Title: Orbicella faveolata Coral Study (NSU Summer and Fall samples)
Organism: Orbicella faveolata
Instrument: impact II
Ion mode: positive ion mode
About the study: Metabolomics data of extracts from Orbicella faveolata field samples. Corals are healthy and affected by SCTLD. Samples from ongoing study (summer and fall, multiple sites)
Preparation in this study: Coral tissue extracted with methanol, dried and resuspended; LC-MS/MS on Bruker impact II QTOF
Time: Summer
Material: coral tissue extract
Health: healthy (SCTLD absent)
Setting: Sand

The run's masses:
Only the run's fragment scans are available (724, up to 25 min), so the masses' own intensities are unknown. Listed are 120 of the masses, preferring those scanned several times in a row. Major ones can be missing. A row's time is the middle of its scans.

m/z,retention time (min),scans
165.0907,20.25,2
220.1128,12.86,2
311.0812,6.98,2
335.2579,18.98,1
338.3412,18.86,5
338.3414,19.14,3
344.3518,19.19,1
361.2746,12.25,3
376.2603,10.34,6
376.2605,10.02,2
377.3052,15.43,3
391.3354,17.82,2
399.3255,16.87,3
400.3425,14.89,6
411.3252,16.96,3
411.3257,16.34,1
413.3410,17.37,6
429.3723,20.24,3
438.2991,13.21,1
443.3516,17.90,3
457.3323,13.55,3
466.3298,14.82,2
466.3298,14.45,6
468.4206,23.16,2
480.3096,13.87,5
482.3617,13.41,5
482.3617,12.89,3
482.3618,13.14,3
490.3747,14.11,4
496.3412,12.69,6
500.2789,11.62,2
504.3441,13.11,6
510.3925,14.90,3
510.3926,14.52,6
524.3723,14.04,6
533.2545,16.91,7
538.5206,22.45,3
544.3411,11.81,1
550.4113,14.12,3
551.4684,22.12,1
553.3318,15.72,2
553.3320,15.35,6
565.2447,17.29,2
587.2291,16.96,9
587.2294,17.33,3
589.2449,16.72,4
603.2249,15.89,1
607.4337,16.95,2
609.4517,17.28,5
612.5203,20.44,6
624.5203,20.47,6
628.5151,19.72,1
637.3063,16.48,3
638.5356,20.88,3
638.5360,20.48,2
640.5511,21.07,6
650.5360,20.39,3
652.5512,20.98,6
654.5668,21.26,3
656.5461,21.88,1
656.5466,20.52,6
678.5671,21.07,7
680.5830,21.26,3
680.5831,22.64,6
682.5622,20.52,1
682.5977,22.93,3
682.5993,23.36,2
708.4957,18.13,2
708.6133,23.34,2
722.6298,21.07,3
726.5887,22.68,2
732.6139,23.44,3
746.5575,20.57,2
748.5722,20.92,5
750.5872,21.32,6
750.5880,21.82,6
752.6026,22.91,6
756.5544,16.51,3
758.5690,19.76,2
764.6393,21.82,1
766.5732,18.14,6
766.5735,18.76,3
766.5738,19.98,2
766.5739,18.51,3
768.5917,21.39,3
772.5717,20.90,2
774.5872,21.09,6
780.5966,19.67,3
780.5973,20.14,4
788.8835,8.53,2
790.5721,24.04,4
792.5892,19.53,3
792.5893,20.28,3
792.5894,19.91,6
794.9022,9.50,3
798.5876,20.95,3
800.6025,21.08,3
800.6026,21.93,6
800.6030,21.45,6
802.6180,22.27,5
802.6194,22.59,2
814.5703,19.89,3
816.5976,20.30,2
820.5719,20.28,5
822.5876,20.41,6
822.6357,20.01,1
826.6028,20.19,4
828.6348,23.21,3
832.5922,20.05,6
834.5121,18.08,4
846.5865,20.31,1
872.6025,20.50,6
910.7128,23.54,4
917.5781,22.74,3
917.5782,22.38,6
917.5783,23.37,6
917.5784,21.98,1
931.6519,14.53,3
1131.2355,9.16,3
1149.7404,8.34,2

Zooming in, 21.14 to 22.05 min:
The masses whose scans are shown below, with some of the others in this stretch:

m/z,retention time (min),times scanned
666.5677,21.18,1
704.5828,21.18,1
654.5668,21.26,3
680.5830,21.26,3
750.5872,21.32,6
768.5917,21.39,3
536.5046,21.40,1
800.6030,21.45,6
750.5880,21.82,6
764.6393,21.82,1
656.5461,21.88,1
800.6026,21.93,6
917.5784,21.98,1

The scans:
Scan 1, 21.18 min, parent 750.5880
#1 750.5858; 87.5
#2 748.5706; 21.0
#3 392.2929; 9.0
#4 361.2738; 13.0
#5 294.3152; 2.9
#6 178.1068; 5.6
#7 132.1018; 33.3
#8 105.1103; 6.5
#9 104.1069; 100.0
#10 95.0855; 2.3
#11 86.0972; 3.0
Likely formula C44H79NO8 ([M+H]+, ion C44H80NO8+). (p = 0.85). Likely class: Glycerolipids.
Assigned peaks: 104.1069 C5H14NO+; 132.1018 C6H14NO2+; 178.1068 C7H16NO4+; 361.2738 C23H37O3+; 750.5858 C44H80NO8+ precursor

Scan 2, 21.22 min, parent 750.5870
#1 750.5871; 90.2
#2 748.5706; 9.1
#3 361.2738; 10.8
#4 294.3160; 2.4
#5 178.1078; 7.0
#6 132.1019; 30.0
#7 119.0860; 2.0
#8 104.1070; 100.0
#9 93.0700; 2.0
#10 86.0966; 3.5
Likely formula C44H79NO8 ([M+H]+, ion C44H80NO8+). (p = 0.85). Likely class: Glycerolipids.
Assigned peaks: 104.1070 C5H14NO+; 132.1019 C6H14NO2+; 178.1078 C7H16NO4+; 361.2738 C23H37O3+; 750.5871 C44H80NO8+ precursor

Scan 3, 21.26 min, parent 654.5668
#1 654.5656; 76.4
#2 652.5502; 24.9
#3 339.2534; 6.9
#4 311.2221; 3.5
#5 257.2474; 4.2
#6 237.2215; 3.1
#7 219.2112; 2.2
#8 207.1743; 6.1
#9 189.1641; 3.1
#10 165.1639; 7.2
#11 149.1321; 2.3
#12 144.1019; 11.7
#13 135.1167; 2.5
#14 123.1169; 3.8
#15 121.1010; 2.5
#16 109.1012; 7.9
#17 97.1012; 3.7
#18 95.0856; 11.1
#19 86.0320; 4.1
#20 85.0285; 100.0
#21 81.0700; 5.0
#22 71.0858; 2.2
Ranked ion formulas (unconfirmed): C39H76NO6+ 0.70. If C39H76NO6+: assigned ions: 339.2534 C20H35O4+, 257.2474 C16H33O2+, 207.1743 C14H23O+, 165.1639 C12H21+, 109.1012 C8H13+, 95.0856 C7H11+, 85.0285 C4H5O2+, 81.0700 C6H9+.

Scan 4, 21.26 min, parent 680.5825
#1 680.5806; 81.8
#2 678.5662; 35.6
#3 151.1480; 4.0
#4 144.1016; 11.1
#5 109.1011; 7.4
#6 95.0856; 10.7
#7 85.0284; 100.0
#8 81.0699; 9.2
Ranked ion formulas (unconfirmed): C41H78NO6+ 0.76. If C41H78NO6+: assigned product ions: 151.1480 C11H19+, 109.1011 C8H13+, 95.0856 C7H11+, 85.0284 C4H5O2+, 81.0699 C6H9+.

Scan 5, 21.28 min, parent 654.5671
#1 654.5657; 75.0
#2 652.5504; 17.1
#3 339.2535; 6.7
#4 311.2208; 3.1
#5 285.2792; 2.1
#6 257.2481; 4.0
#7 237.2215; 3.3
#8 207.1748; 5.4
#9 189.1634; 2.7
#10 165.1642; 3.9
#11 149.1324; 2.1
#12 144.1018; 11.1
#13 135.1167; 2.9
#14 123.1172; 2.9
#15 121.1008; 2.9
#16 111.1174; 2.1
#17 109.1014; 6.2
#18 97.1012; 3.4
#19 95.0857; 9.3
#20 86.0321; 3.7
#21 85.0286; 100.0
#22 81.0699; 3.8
Ranked ion formulas (unconfirmed): C39H76NO6+ 0.75. If C39H76NO6+: fragments: 339.2535 C20H35O4+, 207.1748 C14H23O+, 109.1014 C8H13+, 95.0857 C7H11+, 85.0286 C4H5O2+.

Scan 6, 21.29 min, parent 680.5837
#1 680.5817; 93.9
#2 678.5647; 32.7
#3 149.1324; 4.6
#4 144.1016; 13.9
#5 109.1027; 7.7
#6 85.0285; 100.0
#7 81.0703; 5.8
Ranked ion formulas (unconfirmed): C41H78NO6+ 0.70. If C41H78NO6+: assigned product ions: 149.1324 C11H17+, 85.0285 C4H5O2+, 81.0703 C6H9+.

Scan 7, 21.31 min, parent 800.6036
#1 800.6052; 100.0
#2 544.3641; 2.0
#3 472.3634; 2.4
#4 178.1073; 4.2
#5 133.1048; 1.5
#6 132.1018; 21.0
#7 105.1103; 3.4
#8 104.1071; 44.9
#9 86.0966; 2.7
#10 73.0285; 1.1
Best ion formula, uncertain: C48H82NO8+.
Assigned peaks: 86.0966 C5H12N+; 104.1071 C5H14NO+; 132.1018 C6H14NO2+; 178.1073 C7H16NO4+; 472.3634 C26H50NO6+; 544.3641 C32H50NO6+; 800.6052 C48H82NO8+ precursor

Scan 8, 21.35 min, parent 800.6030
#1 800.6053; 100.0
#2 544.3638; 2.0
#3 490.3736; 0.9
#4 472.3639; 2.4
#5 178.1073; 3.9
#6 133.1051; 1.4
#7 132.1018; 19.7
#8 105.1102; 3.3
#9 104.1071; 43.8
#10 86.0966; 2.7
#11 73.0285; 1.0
Best ion formula, uncertain: C48H82NO8+.
Assigned peaks: 86.0966 C5H12N+; 104.1071 C5H14NO+; 132.1018 C6H14NO2+; 178.1073 C7H16NO4+; 472.3639 C26H50NO6+; 544.3638 C32H50NO6+; 800.6053 C48H82NO8+ precursor

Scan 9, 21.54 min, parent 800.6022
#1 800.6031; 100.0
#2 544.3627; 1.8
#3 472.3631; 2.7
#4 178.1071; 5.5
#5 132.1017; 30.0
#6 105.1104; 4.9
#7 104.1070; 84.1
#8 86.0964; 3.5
Best ion formula, uncertain: C48H82NO8+.
Assigned peaks: 86.0964 C5H12N+; 104.1070 C5H14NO+; 132.1017 C6H14NO2+; 178.1071 C7H16NO4+; 800.6031 C48H82NO8+ precursor

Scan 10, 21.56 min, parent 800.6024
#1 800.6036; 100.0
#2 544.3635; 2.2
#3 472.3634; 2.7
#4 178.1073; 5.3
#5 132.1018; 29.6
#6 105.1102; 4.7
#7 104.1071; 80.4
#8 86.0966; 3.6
Best ion formula, uncertain: C48H82NO8+.
Assigned peaks: 86.0966 C5H12N+; 104.1071 C5H14NO+; 132.1018 C6H14NO2+; 178.1073 C7H16NO4+; 800.6036 C48H82NO8+ precursor

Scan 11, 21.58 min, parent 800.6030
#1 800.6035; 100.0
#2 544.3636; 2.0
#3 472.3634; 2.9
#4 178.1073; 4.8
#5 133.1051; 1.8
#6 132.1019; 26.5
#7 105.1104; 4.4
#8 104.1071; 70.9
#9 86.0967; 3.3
Best ion formula, uncertain: C48H82NO8+.
Assigned peaks: 86.0967 C5H12N+; 104.1071 C5H14NO+; 132.1019 C6H14NO2+; 178.1073 C7H16NO4+; 472.3634 C26H50NO6+; 800.6035 C48H82NO8+ precursor

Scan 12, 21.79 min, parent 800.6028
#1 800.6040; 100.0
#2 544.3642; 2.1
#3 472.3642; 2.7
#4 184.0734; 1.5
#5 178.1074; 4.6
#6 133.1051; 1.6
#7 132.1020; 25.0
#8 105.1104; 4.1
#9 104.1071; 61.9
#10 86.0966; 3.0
Best ion formula, uncertain: C48H82NO8+.
Assigned peaks: 86.0966 C5H12N+; 104.1071 C5H14NO+; 132.1020 C6H14NO2+; 178.1074 C7H16NO4+; 472.3642 C26H50NO6+; 800.6040 C48H82NO8+ precursor

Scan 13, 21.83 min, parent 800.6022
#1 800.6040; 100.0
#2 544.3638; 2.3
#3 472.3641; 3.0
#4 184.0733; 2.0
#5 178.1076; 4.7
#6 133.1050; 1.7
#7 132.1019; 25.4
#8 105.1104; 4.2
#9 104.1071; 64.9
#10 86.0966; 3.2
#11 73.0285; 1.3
Best ion formula, uncertain: C48H82NO8+.
Assigned peaks: 86.0966 C5H12N+; 104.1071 C5H14NO+; 132.1019 C6H14NO2+; 178.1076 C7H16NO4+; 472.3641 C26H50NO6+; 800.6040 C48H82NO8+ precursor

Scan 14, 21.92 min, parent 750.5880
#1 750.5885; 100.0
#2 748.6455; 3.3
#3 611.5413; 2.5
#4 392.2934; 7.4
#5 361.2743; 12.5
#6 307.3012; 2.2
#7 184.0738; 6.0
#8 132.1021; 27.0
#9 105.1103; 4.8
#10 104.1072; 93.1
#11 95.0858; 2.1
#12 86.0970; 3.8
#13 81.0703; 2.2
Likely formula C44H79NO8 ([M+H]+, ion C44H80NO8+). (p = 0.83). Likely class: Glycerolipids.
Assigned peaks: 86.0970 C5H12N+; 104.1072 C5H14NO+; 132.1021 C6H14NO2+; 361.2743 C23H37O3+; 392.2934 C27H38NO+; 750.5885 C44H80NO8+ precursor

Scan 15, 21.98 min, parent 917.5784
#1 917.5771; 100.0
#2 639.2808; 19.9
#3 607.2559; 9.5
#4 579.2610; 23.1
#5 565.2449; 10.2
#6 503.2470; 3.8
Tentatively C=Cc1c(C)c2cc3nc(c4c5nc(cc6[nH]c(cc1[nH]2)c(C)c6CC)C(C)=C5C(=O)OC4(OC)C(=O)OC)C(CCC(=O)OCC=C(C)CCCC(C)CCCC(C)CCCC(C)C)C3C or a related isomer (C56H76N4O7, [M+H]+). (p = 0.51). Likely class: Tetrapyrroles and derivatives.
Assigned peaks: 565.2449 C33H33N4O5+; 579.2610 C34H35N4O5+; 607.2559 C35H35N4O6+; 639.2808 C36H39N4O7+; 917.5771 C56H77N4O7+ precursor
Structure candidates for C56H76N4O7 [M+H]+, most likely first: C=Cc1c(C)c2cc3nc(c4c5nc(cc6[nH]c(cc1[nH]2)c(C)c6CC)C(C)=C5C(=O)OC4(OC)C(=O)OC)C(CCC(=O)OCC=C(C)CCCC(C)CCCC(C)CCCC(C)C)C3C (0.41); C=Cc1c2[nH]c(c1C)C=C1N=C(C(=C(O)C(=O)OC)C3=NC(=CC4=NC(=C2)C(C)=C4CC)C(C)=C3C(=O)OC)C(CCC(=O)OCC=C(C)CCCC(C)CCCC(C)CCCC(C)C)C1C (0.27); not listed (0.32)

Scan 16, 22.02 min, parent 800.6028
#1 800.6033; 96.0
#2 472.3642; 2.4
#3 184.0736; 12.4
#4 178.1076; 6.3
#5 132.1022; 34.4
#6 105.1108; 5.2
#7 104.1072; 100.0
Best ion formula, uncertain: C48H82NO8+.
Assigned peaks: 104.1072 C5H14NO+; 132.1022 C6H14NO2+; 178.1076 C7H16NO4+; 800.6033 C48H82NO8+ precursor

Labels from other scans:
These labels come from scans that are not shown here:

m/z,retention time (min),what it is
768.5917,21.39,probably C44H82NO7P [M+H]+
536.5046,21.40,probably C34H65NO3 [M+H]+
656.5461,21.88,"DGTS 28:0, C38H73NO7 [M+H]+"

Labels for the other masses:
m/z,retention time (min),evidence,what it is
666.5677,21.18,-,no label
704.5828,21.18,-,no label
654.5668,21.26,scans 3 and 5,no label
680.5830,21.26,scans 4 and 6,no label
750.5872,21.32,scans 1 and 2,probably C44H79NO8 [M+H]+
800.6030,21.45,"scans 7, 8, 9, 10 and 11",tentatively C48H82NO8+
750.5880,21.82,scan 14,probably C44H79NO8 [M+H]+
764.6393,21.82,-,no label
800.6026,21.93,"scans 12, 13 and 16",tentatively C48H82NO8+
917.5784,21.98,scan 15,"tentatively C=Cc1c(C)c2cc3nc(c4c5nc(cc6[nH]c(cc1[nH]2)c(C)c6CC)C(C)=C5C(=O)OC4(OC)C(=O)OC)C(CCC(=O)OCC=C(C)CCCC(C)CCCC(C)CCCC(C)C)C3C or an isomer, C56H76N4O7 [M+H]+"